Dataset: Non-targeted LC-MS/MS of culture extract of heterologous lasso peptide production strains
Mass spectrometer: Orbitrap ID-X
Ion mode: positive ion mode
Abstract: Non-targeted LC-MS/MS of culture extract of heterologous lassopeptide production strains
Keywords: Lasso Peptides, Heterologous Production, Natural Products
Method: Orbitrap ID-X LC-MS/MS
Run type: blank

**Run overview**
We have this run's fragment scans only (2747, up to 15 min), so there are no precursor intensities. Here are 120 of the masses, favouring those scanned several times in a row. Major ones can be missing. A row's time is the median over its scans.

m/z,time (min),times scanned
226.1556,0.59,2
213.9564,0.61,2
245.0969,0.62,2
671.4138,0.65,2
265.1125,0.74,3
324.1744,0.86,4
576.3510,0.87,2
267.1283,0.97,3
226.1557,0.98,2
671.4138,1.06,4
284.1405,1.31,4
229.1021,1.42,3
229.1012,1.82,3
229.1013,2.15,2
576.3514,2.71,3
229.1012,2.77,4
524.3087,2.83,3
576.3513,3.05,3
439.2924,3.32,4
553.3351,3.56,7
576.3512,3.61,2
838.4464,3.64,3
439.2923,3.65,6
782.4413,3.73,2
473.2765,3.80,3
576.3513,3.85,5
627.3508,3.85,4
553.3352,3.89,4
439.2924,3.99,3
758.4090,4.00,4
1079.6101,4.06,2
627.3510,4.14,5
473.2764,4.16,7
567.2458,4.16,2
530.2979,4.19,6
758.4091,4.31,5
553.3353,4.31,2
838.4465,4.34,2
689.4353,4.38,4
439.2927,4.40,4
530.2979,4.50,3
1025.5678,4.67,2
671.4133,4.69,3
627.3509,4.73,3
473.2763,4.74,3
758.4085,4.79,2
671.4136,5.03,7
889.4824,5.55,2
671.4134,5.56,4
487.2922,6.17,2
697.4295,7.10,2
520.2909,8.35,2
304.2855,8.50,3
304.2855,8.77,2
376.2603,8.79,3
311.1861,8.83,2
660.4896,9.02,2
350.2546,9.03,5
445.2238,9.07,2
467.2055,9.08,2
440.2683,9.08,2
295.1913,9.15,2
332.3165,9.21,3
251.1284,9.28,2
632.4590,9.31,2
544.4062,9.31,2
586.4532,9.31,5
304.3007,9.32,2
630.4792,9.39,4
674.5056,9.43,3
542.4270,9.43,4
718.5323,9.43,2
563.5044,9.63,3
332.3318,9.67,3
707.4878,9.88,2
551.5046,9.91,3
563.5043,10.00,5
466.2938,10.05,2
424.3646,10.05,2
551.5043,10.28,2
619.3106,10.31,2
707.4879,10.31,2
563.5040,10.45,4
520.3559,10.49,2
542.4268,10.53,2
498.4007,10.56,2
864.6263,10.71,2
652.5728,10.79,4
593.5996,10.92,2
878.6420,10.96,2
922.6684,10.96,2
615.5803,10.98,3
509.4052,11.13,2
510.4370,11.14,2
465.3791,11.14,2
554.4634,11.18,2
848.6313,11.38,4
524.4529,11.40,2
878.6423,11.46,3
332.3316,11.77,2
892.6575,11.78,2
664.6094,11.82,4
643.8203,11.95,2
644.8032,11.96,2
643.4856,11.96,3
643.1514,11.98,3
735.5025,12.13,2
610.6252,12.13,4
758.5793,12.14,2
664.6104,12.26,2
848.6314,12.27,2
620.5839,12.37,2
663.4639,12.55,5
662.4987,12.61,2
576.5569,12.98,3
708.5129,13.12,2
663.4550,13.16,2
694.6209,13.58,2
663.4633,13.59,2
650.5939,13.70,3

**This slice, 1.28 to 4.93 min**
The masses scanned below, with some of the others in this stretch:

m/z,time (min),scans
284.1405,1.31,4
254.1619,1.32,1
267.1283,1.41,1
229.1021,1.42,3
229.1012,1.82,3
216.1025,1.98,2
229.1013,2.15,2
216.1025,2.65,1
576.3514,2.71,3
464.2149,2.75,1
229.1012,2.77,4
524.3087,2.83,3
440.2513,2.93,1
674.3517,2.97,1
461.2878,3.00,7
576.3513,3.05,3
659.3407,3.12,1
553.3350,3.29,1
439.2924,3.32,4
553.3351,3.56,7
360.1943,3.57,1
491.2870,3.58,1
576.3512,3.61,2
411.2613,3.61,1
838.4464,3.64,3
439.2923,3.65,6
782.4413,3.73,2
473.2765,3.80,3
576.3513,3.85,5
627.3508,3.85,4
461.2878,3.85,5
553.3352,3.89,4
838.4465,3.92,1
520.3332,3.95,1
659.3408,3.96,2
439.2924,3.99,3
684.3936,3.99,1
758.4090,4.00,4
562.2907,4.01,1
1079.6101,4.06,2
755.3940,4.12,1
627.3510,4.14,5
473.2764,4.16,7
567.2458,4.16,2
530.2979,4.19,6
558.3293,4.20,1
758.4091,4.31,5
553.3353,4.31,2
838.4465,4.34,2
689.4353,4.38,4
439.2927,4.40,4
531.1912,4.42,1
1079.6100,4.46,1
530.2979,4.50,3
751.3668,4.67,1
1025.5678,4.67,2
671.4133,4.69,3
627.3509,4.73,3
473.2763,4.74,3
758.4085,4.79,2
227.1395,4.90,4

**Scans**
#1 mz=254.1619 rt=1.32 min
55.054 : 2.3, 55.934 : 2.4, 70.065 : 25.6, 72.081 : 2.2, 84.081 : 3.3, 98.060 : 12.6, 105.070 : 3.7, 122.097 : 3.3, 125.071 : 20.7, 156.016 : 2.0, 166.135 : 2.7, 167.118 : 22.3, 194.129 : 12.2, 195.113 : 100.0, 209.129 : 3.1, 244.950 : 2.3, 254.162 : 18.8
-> Tentatively Verpacamide A, NC(N)=NCCCC1NC(=O)C2CCCN2C1=O or a related isomer (C11H19N5O2, [M+H]+). Class: Carboxylic acids and derivatives.
Fragment ions: m/z 70.065 C4H8N+; m/z 98.060 C5H8NO+; m/z 125.071 C6H9N2O+; m/z 167.118 C9H15N2O+; m/z 194.129 C10H16N3O+; m/z 195.113 C10H15N2O2+; m/z 254.162 C11H20N5O2+ precursor

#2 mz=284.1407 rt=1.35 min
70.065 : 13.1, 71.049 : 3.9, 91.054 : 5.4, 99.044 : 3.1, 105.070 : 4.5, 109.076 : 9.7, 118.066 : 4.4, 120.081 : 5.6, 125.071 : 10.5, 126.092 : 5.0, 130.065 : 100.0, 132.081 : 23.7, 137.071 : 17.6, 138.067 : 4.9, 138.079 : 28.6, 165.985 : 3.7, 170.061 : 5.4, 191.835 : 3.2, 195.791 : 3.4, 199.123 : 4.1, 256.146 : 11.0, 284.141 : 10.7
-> Tentatively cyclo(L-Trp-L-Pro), O=C1NC(Cc2c[nH]c3ccccc23)C(=O)N2CCCC12 or a related isomer (C16H17N3O2, [M+H]+).
Fragment ions: m/z 70.065 C4H8N+; m/z 91.054 C7H7+; m/z 105.070 C8H9+; m/z 109.076 C6H9N2+; m/z 118.066 C8H8N+; m/z 120.081 C8H10N+; m/z 125.071 C6H9N2O+; m/z 126.092 C7H12NO+; m/z 130.065 C9H8N+; m/z 132.081 C9H10N+; m/z 137.071 C7H9N2O+; m/z 138.079 C7H10N2O+•; m/z 170.061 C11H8NO+; m/z 199.123 C13H15N2+; m/z 284.141 C16H18N3O2+ precursor

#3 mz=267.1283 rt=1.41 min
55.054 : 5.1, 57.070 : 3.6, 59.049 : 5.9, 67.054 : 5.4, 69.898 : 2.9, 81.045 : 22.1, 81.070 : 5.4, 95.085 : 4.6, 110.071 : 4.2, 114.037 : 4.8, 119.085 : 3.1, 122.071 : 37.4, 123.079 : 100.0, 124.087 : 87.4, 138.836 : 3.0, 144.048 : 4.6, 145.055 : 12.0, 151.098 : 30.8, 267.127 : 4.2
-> Ion formula probably C12H19N4OS+.
Fragment ions: m/z 55.054 C4H7+; m/z 59.049 C3H7O+; m/z 67.054 C5H7+; m/z 81.045 C4H5N2+; m/z 81.070 C6H9+; m/z 95.085 C7H11+; m/z 110.071 C5H8N3+; m/z 114.037 C5H8NS+; m/z 122.071 C6H8N3+; m/z 123.079 C6H9N3+•; m/z 124.087 C6H10N3+; m/z 144.048 C6H10NOS+; m/z 151.098 C7H11N4+; m/z 267.127 C12H19N4OS+ precursor

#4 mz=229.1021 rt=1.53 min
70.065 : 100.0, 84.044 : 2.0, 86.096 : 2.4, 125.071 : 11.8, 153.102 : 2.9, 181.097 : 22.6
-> C10H17N2O2S+; most likely C10H16N2O2S as [M+H]+. No structure assigned.
Fragment ions: m/z 70.065 C4H8N+; m/z 125.071 C6H9N2O+; m/z 181.097 C9H13N2O2+
Ranked candidates for C10H16N2O2S [M+H]+: cyclo(methionylpropyl), CSCCC1NC(=O)C2CCCN2C1=O (0.49); other (0.51)

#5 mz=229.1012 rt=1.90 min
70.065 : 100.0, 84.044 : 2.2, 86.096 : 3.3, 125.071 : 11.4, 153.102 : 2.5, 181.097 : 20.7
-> C10H17N2O2S+; most likely C10H16N2O2S as [M+H]+. No structure assigned.
Fragment ions: m/z 70.065 C4H8N+; m/z 125.071 C6H9N2O+; m/z 181.097 C9H13N2O2+
Ranked candidates for C10H16N2O2S [M+H]+: cyclo(methionylpropyl), CSCCC1NC(=O)C2CCCN2C1=O (0.49); other (0.51)

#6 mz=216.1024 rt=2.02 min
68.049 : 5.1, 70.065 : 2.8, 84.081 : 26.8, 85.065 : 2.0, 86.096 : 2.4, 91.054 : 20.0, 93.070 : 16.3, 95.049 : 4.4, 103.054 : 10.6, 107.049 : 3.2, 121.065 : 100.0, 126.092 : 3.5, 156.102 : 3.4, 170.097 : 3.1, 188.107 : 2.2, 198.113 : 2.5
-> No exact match. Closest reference: FA 8:2;O amide of tyramine ([M+H-H2O]+ 258.1489), shifted by -42.0470 (-C3H6). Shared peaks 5, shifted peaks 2. That gives C13H14NO2+. Treat the relationship as a lead only.
Fragment ions: m/z 91.054 C7H7+; m/z 93.070 C7H9+; m/z 95.049 C6H7O+; m/z 103.054 C8H7+; m/z 121.065 C8H9O+

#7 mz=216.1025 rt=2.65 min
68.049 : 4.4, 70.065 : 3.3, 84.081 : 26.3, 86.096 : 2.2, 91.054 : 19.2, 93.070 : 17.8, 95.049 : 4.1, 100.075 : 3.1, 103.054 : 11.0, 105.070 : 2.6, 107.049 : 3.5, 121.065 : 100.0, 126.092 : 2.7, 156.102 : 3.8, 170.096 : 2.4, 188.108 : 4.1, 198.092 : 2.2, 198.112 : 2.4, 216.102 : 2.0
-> Ion formula C13H14NO2+; adduct and structure open.
Fragment ions: m/z 68.049 C4H6N+; m/z 84.081 C5H10N+; m/z 91.054 C7H7+; m/z 93.070 C7H9+; m/z 95.049 C6H7O+; m/z 103.054 C8H7+; m/z 121.065 C8H9O+; m/z 188.108 C12H14NO+; m/z 216.102 C13H14NO2+ precursor

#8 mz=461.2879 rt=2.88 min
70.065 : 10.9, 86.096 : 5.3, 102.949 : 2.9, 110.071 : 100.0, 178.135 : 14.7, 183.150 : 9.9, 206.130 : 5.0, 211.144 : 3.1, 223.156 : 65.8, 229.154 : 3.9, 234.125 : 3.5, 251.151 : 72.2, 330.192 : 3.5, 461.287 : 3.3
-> Ion formula probably C23H37N6O4+. This ion alone may not settle the call.
Fragment ions: m/z 70.065 C4H8N+; m/z 86.096 C5H12N+; m/z 110.071 C5H8N3+; m/z 178.135 C10H16N3+; m/z 183.150 C10H19N2O+; m/z 206.130 C11H16N3O+; m/z 223.156 C11H19N4O+; m/z 251.151 C14H21NO3+•; m/z 461.287 C23H37N6O4+ precursor

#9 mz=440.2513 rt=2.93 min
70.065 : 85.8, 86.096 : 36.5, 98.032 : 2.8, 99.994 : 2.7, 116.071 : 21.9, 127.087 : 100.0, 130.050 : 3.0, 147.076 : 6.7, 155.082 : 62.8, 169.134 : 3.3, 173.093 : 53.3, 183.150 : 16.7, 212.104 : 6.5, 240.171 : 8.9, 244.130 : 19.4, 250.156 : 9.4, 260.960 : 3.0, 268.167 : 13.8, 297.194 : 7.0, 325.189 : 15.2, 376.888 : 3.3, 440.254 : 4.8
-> Tentatively CC(C)CC(NC(=O)C1CCCN1C(=O)CN)C(=O)NCC(=O)N1CCCC1C(=O)O or a related isomer (C20H33N5O6, [M+H]+).
Fragment ions: m/z 70.065 C4H8N+; m/z 86.096 C5H12N+; m/z 116.071 C5H10NO2+; m/z 127.087 C6H11N2O+; m/z 147.076 C5H11N2O3+; m/z 155.082 C7H11N2O2+; m/z 173.093 C7H13N2O3+; m/z 183.150 C10H19N2O+; m/z 212.104 C9H14N3O3+; m/z 240.171 C12H22N3O2+; m/z 268.167 C15H24O4+•; m/z 440.254 C20H34N5O6+ precursor
Ranked candidates for C20H33N5O6 [M+H]+: CC(C)CC(NC(=O)C1CCCN1C(=O)CN)C(=O)NCC(=O)N1CCCC1C(=O)O (0.33); CCC(C)C(NC(=O)C1CCCN1C(=O)CN)C(=O)NCC(=O)N1CCCC1C(=O)O (0.14); other (0.53)

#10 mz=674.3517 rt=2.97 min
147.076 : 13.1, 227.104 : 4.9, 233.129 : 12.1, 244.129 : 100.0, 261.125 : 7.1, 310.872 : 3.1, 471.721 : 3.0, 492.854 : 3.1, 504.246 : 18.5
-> Tentatively CC(N)C(=O)NC(C(=O)N1CCCC1C(=O)NC(Cc1ccc(O)cc1)C(=O)N1CCCC1C(=O)NC(CCC(N)=O)C(=O)O)C(C)C or a related isomer (C32H47N7O9, [M+H]+).
Fragment ions: m/z 147.076 C5H11N2O3+; m/z 227.104 C11H11N6+; m/z 233.129 C13H17N2O2+; m/z 244.129 C10H18N3O4+; m/z 504.246 C24H34N5O7+

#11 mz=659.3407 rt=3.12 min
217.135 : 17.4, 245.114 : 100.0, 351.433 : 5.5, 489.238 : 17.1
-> Tentatively CC(NC(=O)C(N)C(C)C)C(=O)N1CCCC1C(=O)NC(Cc1ccccc1)C(=O)N1CCCC1C(=O)NC(CCC(=O)O)C(=O)O or a related isomer (C32H46N6O9, [M+H]+).
Fragment ions: m/z 245.114 C11H13N6O+; m/z 489.238 C29H33N2O5+
Ranked candidates for C32H46N6O9 [M+H]+: CC(NC(=O)C(N)C(C)C)C(=O)N1CCCC1C(=O)NC(Cc1ccccc1)C(=O)N1CCCC1C(=O)NC(CCC(=O)O)C(=O)O (0.19); CC(N)C(=O)NC(C(=O)N1CCCC1C(=O)NC(Cc1ccccc1)C(=O)N1CCCC1C(=O)NC(CCC(=O)O)C(=O)O)C(C)C (in silico) (0.06); other (0.75)

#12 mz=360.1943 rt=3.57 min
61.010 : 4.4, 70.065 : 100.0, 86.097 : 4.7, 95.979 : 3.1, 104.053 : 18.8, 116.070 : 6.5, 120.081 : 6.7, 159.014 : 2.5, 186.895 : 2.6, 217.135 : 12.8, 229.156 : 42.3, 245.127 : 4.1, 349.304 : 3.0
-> C16H30N3O4S+; most likely C16H29N3O4S as [M+H]+. No structure assigned.
Fragment ions: m/z 61.010 C2H5S+; m/z 70.065 C4H8N+; m/z 86.097 C5H12N+; m/z 104.053 C4H10NS+; m/z 116.070 C5H10NO2+; m/z 120.081 C8H10N+; m/z 229.156 C11H21N2O3+
Ranked candidates for C16H29N3O4S [M+H]+: Met-Pro-Leu, CSCCC(N)C(=O)N1CCCC1C(=O)NC(CC(C)C)C(=O)O (0.20); Met-Pro-Ile, CCC(C)C(NC(=O)C1CCCN1C(=O)C(N)CCSC)C(=O)O (0.17); other (0.63)

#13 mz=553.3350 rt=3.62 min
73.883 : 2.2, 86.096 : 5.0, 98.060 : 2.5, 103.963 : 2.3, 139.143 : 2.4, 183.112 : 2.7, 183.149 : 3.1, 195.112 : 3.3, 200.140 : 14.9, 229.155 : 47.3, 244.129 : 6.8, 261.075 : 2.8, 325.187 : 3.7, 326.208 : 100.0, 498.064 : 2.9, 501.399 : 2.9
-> C26H45N6O7+; most likely C26H44N6O7 as [M+H]+. No structure assigned.
Fragment ions: m/z 86.096 C5H12N+; m/z 200.140 C9H18N3O2+; m/z 229.155 C11H21N2O3+; m/z 244.129 C10H18N3O4+; m/z 326.208 C16H28N3O4+

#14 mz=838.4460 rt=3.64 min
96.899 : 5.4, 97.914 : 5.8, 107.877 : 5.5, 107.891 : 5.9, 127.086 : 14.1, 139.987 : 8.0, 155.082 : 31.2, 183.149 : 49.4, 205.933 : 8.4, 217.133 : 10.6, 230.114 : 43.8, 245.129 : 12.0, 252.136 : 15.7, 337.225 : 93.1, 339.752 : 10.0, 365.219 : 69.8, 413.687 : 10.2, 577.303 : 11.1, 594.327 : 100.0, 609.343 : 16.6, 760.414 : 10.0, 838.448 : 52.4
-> Tentatively CCC(C)C(NC(=O)C1CCCN1C(=O)CNC(=O)C1CCCN1C(=O)C(Cc1ccccc1)NC(=O)C1CCCN1)C(=O)N1CCCC1C(=O)NC(CC(N)=O)C(=O)O or a related isomer (C41H59N9O10, [M+H]+).
Fragment ions: m/z 127.086 C6H11N2O+; m/z 155.082 C7H11N2O2+; m/z 183.149 C10H19N2O+; m/z 217.133 C13H17N2O+; m/z 245.129 C14H17N2O2+; m/z 252.136 C14H20O4+•; m/z 337.225 C19H31NO4+•; m/z 577.303 C32H41N4O6+; m/z 760.414 C39H54N9O7+; m/z 838.448 C41H60N9O10+ precursor
Ranked candidates for C41H59N9O10 [M+H]+: CCC(C)C(NC(=O)C1CCCN1C(=O)CNC(=O)C1CCCN1C(=O)C(Cc1ccccc1)NC(=O)C1CCCN1)C(=O)N1CCCC1C(=O)NC(CC(N)=O)C(=O)O (0.26); CC(C)CC(NC(=O)C1CCCN1C(=O)CNC(=O)C1CCCN1C(=O)C(Cc1ccccc1)NC(=O)C1CCCN1)C(=O)N1CCCC1C(=O)NC(CC(N)=O)C(=O)O (in silico) (0.04); other (0.70)

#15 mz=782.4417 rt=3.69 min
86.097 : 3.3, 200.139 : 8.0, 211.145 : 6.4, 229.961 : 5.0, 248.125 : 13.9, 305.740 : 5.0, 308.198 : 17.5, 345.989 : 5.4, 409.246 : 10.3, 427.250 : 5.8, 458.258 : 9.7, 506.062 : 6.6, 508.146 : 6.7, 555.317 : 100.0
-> Tentatively CCC(C)C(NC(=O)C(N)CC(N)=O)C(=O)N1CCCC1C(=O)N1CCCC1C(=O)NC(CC(C)C)C(=O)NC(C(=O)NC(CCC(N)=O)C(=O)O)C(C)O or a related isomer (C35H59N9O11, [M+H]+). Class: Polypeptides.
Fragment ions: m/z 200.139 C9H18N3O2+; m/z 308.198 C18H28O4+•
Ranked candidates for C35H59N9O11 [M+H]+: CCC(C)C(NC(=O)C(N)CC(N)=O)C(=O)N1CCCC1C(=O)N1CCCC1C(=O)NC(CC(C)C)C(=O)NC(C(=O)NC(CCC(N)=O)C(=O)O)C(C)O (0.10); other (0.90)

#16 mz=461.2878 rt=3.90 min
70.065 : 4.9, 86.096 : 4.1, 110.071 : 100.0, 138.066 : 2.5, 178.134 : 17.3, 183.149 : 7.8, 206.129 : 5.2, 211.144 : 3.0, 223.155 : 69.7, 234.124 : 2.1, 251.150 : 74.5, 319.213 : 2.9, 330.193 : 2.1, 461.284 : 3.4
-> Ranked ion formulas (unconfirmed): C23H37N6O4+ 0.32. Low-mass fragments fit 110.071 C5H8N3+. Often a marker: 110.071 (histidine immonium); isomers are possible.

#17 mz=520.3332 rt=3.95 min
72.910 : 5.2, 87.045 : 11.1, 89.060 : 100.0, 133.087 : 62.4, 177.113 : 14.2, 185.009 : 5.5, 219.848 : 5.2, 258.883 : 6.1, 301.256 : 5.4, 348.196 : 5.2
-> Likely undecaethylene glycol, OCCOCCOCCOCCOCCOCCOCCOCCOCCOCCOCCO (C22H46O12, [M+NH4]+). This scan alone may not settle the call.
Fragment ions: m/z 87.045 C4H7O2+; m/z 89.060 C4H9O2+; m/z 185.009 C7H5O6+
Ranked candidates for C22H46O12 [M+NH4]+: undecaethylene glycol, OCCOCCOCCOCCOCCOCCOCCOCCOCCOCCOCCO (0.74); other (0.26)

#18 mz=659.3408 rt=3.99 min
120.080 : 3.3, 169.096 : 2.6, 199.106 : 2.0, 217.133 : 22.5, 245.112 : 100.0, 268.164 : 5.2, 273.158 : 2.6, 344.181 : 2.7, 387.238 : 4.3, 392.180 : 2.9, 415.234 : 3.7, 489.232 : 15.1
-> Likely CC(NC(=O)C(N)C(C)C)C(=O)N1CCCC1C(=O)NC(Cc1ccccc1)C(=O)N1CCCC1C(=O)NC(CCC(=O)O)C(=O)O or a close isomer (C32H46N6O9, [M+H]+).
Fragment ions: m/z 217.133 C13H17N2O+; m/z 245.112 C10H17N2O5+; m/z 387.238 C20H35O7+

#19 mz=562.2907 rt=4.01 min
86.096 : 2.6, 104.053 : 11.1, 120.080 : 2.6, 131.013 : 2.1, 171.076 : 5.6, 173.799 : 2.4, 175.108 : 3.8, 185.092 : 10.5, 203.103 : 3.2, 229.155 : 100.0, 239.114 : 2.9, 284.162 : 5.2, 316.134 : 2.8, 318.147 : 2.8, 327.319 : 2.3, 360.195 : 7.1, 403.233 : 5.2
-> C24H44N5O8S+; most likely C24H43N5O8S as [M+H]+. No structure assigned.
Fragment ions: m/z 104.053 C4H10NS+; m/z 171.076 C7H11N2O3+; m/z 185.092 C8H13N2O3+; m/z 229.155 C11H21N2O3+; m/z 360.195 C16H30N3O4S+

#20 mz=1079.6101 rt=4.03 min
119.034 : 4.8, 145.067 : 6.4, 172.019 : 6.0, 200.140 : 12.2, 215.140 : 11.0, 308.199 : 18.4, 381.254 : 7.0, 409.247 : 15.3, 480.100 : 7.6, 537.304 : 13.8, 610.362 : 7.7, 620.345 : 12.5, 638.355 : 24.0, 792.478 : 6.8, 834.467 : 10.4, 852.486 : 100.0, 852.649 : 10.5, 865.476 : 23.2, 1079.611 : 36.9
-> C49H83N12O15+; most likely C49H82N12O15 as [M+H]+. No structure assigned. Class: Polypeptides.
Fragment ions: m/z 119.034 C4H7O4+; m/z 200.140 C9H18N3O2+; m/z 215.140 C10H19N2O3+; m/z 381.254 C24H33N2O2+; m/z 834.467 C34H64N11O13+; m/z 1079.611 C49H83N12O15+ precursor
Ranked candidates for C49H82N12O15 [M+H]+: CCC(C)C(NC(=O)C(N)CC(N)=O)C(=O)N1CCCC1C(=O)N1CCCC1C(=O)NC(CC(C)C)C(=O)NC(C(=O)NC(CCC(N)=O)C(=O)NC(C(=O)N1CCCC1C(=O)NC(C(=O)O)C(C)C)C(C)O)C(C)O (0.22); other (0.78)

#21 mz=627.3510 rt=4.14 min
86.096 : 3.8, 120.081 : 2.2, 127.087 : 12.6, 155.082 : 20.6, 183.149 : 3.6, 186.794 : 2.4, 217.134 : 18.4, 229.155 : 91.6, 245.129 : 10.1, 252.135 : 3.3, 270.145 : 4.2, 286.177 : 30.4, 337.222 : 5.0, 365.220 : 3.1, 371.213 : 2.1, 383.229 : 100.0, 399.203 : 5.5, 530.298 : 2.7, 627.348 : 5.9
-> Likely Isoleucine, L-prolyl-phenylalanyl-prolylglycyl-prolyl-, CCC(C)C(NC(=O)C1CCCN1C(=O)CNC(=O)C1CCCN1C(=O)C(Cc1ccccc1)NC(=O)C1CCCN1)C(=O)O or a close isomer (C32H46N6O7, [M+H]+). Class: Polypeptides.
Fragment ions: m/z 127.087 C6H11N2O+; m/z 155.082 C7H11N2O2+; m/z 217.134 C13H17N2O+; m/z 229.155 C11H21N2O3+; m/z 245.129 C14H17N2O2+; m/z 270.145 C12H20N3O4+; m/z 286.177 C13H24N3O4+; m/z 383.229 C18H31N4O5+; m/z 399.203 C21H27N4O4+; m/z 627.348 C32H47N6O7+ precursor

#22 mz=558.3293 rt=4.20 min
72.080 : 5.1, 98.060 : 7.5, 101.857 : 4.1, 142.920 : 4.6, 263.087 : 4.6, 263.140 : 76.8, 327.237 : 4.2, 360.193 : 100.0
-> Likely CC(C)C(N)C(=O)NC(C(=O)N1CCCC1C(=O)N1CCCC1C(=O)NC(Cc1ccccc1)C(=O)O)C(C)C or a close isomer (C29H43N5O6, [M+H]+). Class: Polypeptides.
Fragment ions: m/z 72.080 C4H10N+; m/z 98.060 C5H8NO+; m/z 263.140 C14H19N2O3+; m/z 360.193 C21H28O5+•

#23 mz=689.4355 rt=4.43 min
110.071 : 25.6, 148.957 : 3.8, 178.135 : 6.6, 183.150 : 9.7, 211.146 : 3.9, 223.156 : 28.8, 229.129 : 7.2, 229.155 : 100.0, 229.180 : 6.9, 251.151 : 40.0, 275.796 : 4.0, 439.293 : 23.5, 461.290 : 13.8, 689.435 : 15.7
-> Tentatively CC(C)CC(NC(=O)C1CCCN1C(=O)C(CC(C)C)NC(=O)C1CCCN1C(=O)C(CC(C)C)NC(=O)C(N)Cc1cnc[nH]1)C(=O)O or a related isomer (C34H56N8O7, [M+H]+).
Fragment ions: m/z 110.071 C5H8N3+; m/z 178.135 C10H16N3+; m/z 183.150 C10H19N2O+; m/z 229.129 C9H17N4O3+; m/z 229.155 C11H21N2O3+; m/z 229.180 C13H25O3+; m/z 251.151 C14H21NO3+•; m/z 439.293 C23H35N8O+; m/z 461.290 C27H41O6+; m/z 689.435 C34H57N8O7+ precursor
Ranked candidates for C34H56N8O7 [M+H]+: CC(C)CC(NC(=O)C1CCCN1C(=O)C(CC(C)C)NC(=O)C1CCCN1C(=O)C(CC(C)C)NC(=O)C(N)Cc1cnc[nH]1)C(=O)O (0.31); CC(C)CC(N)C(=O)NC(Cc1cnc[nH]1)C(=O)NC(CC(C)C)C(=O)N1CCCC1C(=O)NC(CC(C)C)C(=O)N1CCCC1C(=O)O (0.04); other (0.65)

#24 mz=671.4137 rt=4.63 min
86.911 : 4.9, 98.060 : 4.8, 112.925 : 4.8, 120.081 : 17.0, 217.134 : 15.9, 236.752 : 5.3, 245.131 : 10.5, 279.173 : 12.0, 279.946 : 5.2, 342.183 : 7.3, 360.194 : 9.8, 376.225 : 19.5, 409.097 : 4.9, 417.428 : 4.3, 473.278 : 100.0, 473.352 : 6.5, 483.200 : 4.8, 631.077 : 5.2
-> Tentatively CC(C)CC(NC(=O)C(Cc1ccccc1)NC(=O)C1CCCN1C(=O)C1CCCN1C(=O)C(NC(=O)C(N)C(C)C)C(C)C)C(=O)O or a related isomer (C35H54N6O7, [M+H]+).
Fragment ions: m/z 98.060 C5H8NO+; m/z 120.081 C8H10N+; m/z 217.134 C13H17N2O+; m/z 279.173 C18H21N3+•; m/z 473.278 C27H39NO6+•
Ranked candidates for C35H54N6O7 [M+H]+: CC(C)CC(NC(=O)C(Cc1ccccc1)NC(=O)C1CCCN1C(=O)C1CCCN1C(=O)C(NC(=O)C(N)C(C)C)C(C)C)C(=O)O (0.47); CCC(C)C(NC(=O)C(Cc1ccccc1)NC(=O)C1CCCN1C(=O)C1CCCN1C(=O)C(NC(=O)C(N)C(C)C)C(C)C)C(=O)O (in silico) (0.03); other (0.50)

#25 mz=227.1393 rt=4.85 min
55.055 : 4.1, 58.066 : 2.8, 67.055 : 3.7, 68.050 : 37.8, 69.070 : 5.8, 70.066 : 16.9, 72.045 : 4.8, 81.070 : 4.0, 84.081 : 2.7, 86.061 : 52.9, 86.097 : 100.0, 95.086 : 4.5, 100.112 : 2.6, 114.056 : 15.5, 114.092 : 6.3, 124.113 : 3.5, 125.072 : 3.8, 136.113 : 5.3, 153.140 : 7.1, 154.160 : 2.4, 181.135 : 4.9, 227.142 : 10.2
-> Likely cyclo(L-Leu-L-4-Hyp), CC(C)CC1NC(=O)C2CC(O)CN2C1=O or a close isomer (C11H18N2O3, [M+H]+). Class: Carboxylic acids and derivatives.
Fragment ions: m/z 55.055 C4H7+; m/z 68.050 C4H6N+; m/z 69.070 C5H9+; m/z 70.066 C4H8N+; m/z 72.045 C3H6NO+; m/z 86.061 C4H8NO+; m/z 86.097 C5H12N+; m/z 95.086 C7H11+; m/z 114.056 C5H8NO2+; m/z 114.092 C6H12NO+; m/z 136.113 C9H14N+; m/z 227.142 C11H19N2O3+ precursor
Ranked candidates for C11H18N2O3 [M+H]+: cyclo(L-Leu-L-4-Hyp), CC(C)CC1NC(=O)C2CC(O)CN2C1=O (0.42); CC(C)CC1NC(=O)C2C(O)CCN2C1=O (0.26); CCC(C)C1NC(=O)C2C(O)CCN2C1=O (0.05); CCC(C)C1NC(=O)C2CCC(O)N2C1=O (0.04); CC(C)CC1N=C(O)C2CCC(O)N2C1=O (0.03); other (0.20)

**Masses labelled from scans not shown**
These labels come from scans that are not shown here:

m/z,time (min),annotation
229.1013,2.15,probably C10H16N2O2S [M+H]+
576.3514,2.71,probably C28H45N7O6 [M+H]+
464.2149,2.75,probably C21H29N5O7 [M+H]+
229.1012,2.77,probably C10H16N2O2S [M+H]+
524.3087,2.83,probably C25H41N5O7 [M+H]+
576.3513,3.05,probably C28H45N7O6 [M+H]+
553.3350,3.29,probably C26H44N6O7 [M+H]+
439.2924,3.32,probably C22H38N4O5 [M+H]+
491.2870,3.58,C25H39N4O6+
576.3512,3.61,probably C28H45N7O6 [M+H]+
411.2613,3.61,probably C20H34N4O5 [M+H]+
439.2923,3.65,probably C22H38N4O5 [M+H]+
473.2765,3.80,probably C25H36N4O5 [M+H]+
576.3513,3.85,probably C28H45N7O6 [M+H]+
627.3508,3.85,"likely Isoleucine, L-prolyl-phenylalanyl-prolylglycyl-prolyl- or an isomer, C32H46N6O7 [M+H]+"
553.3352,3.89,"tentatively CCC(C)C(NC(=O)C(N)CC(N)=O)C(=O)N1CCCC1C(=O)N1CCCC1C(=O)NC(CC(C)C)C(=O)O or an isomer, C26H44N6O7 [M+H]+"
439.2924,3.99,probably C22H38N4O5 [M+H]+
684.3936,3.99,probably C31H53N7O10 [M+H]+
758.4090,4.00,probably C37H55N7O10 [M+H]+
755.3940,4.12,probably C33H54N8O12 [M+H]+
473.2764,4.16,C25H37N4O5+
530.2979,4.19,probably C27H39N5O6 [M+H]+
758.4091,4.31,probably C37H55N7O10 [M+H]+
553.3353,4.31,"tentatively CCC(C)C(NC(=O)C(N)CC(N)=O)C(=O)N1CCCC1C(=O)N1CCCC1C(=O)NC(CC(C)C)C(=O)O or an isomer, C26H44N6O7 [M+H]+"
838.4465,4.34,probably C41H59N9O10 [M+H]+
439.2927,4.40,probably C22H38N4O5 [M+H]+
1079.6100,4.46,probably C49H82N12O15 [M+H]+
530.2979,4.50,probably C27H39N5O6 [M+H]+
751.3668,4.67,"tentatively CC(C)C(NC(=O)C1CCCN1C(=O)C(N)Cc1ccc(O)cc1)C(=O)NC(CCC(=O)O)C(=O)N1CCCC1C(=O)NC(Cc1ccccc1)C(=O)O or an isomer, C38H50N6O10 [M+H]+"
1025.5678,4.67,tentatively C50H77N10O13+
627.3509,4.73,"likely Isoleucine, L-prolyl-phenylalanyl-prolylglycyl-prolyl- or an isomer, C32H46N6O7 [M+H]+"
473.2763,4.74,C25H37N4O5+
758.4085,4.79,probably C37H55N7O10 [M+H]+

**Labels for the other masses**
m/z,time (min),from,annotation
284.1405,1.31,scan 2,"tentatively cyclo(L-Trp-L-Pro) or an isomer, C16H17N3O2 [M+H]+"
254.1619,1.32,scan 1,"tentatively Verpacamide A or an isomer, C11H19N5O2 [M+H]+"
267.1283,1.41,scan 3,tentatively C12H19N4OS+
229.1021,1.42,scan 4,probably C10H16N2O2S [M+H]+
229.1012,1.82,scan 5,probably C10H16N2O2S [M+H]+
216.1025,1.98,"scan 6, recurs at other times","C13H14NO2+ (perhaps background, or a peak's tail)"
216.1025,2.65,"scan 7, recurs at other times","C13H14NO2+ (perhaps background, or a peak's tail)"
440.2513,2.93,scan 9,"tentatively CC(C)CC(NC(=O)C1CCCN1C(=O)CN)C(=O)NCC(=O)N1CCCC1C(=O)O or an isomer, C20H33N5O6 [M+H]+"
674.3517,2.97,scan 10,"tentatively CC(N)C(=O)NC(C(=O)N1CCCC1C(=O)NC(Cc1ccc(O)cc1)C(=O)N1CCCC1C(=O)NC(CCC(N)=O)C(=O)O)C(C)C or an isomer, C32H47N7O9 [M+H]+"
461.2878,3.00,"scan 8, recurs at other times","tentatively C23H37N6O4+ (perhaps background, or a peak's tail)"
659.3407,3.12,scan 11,"tentatively CC(NC(=O)C(N)C(C)C)C(=O)N1CCCC1C(=O)NC(Cc1ccccc1)C(=O)N1CCCC1C(=O)NC(CCC(=O)O)C(=O)O or an isomer, C32H46N6O9 [M+H]+"
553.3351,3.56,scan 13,probably C26H44N6O7 [M+H]+
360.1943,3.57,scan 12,probably C16H29N3O4S [M+H]+
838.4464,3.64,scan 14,"tentatively CCC(C)C(NC(=O)C1CCCN1C(=O)CNC(=O)C1CCCN1C(=O)C(Cc1ccccc1)NC(=O)C1CCCN1)C(=O)N1CCCC1C(=O)NC(CC(N)=O)C(=O)O or an isomer, C41H59N9O10 [M+H]+"
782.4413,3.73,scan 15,"tentatively CCC(C)C(NC(=O)C(N)CC(N)=O)C(=O)N1CCCC1C(=O)N1CCCC1C(=O)NC(CC(C)C)C(=O)NC(C(=O)NC(CCC(N)=O)C(=O)O)C(C)O or an isomer, C35H59N9O11 [M+H]+"
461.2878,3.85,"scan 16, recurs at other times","unassigned (perhaps background, or a peak's tail)"
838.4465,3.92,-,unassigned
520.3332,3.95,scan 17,"likely undecaethylene glycol, C22H46O12 [M+NH4]+, usually a lab contaminant"
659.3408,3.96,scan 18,"likely CC(NC(=O)C(N)C(C)C)C(=O)N1CCCC1C(=O)NC(Cc1ccccc1)C(=O)N1CCCC1C(=O)NC(CCC(=O)O)C(=O)O or an isomer, C32H46N6O9 [M+H]+"
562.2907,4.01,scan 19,probably C24H43N5O8S [M+H]+
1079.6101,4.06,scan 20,probably C49H82N12O15 [M+H]+
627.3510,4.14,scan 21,"likely Isoleucine, L-prolyl-phenylalanyl-prolylglycyl-prolyl- or an isomer, C32H46N6O7 [M+H]+"
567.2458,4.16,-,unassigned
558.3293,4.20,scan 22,"likely CC(C)C(N)C(=O)NC(C(=O)N1CCCC1C(=O)N1CCCC1C(=O)NC(Cc1ccccc1)C(=O)O)C(C)C or an isomer, C29H43N5O6 [M+H]+"
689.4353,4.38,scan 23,"tentatively CC(C)CC(NC(=O)C1CCCN1C(=O)C(CC(C)C)NC(=O)C1CCCN1C(=O)C(CC(C)C)NC(=O)C(N)Cc1cnc[nH]1)C(=O)O or an isomer, C34H56N8O7 [M+H]+"
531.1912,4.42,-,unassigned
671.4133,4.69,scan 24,"tentatively CC(C)CC(NC(=O)C(Cc1ccccc1)NC(=O)C1CCCN1C(=O)C1CCCN1C(=O)C(NC(=O)C(N)C(C)C)C(C)C)C(=O)O or an isomer, C35H54N6O7 [M+H]+"
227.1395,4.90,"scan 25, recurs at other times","likely cyclo(L-Leu-L-4-Hyp) or an isomer, C11H18N2O3 [M+H]+ (perhaps background, or a peak's tail)"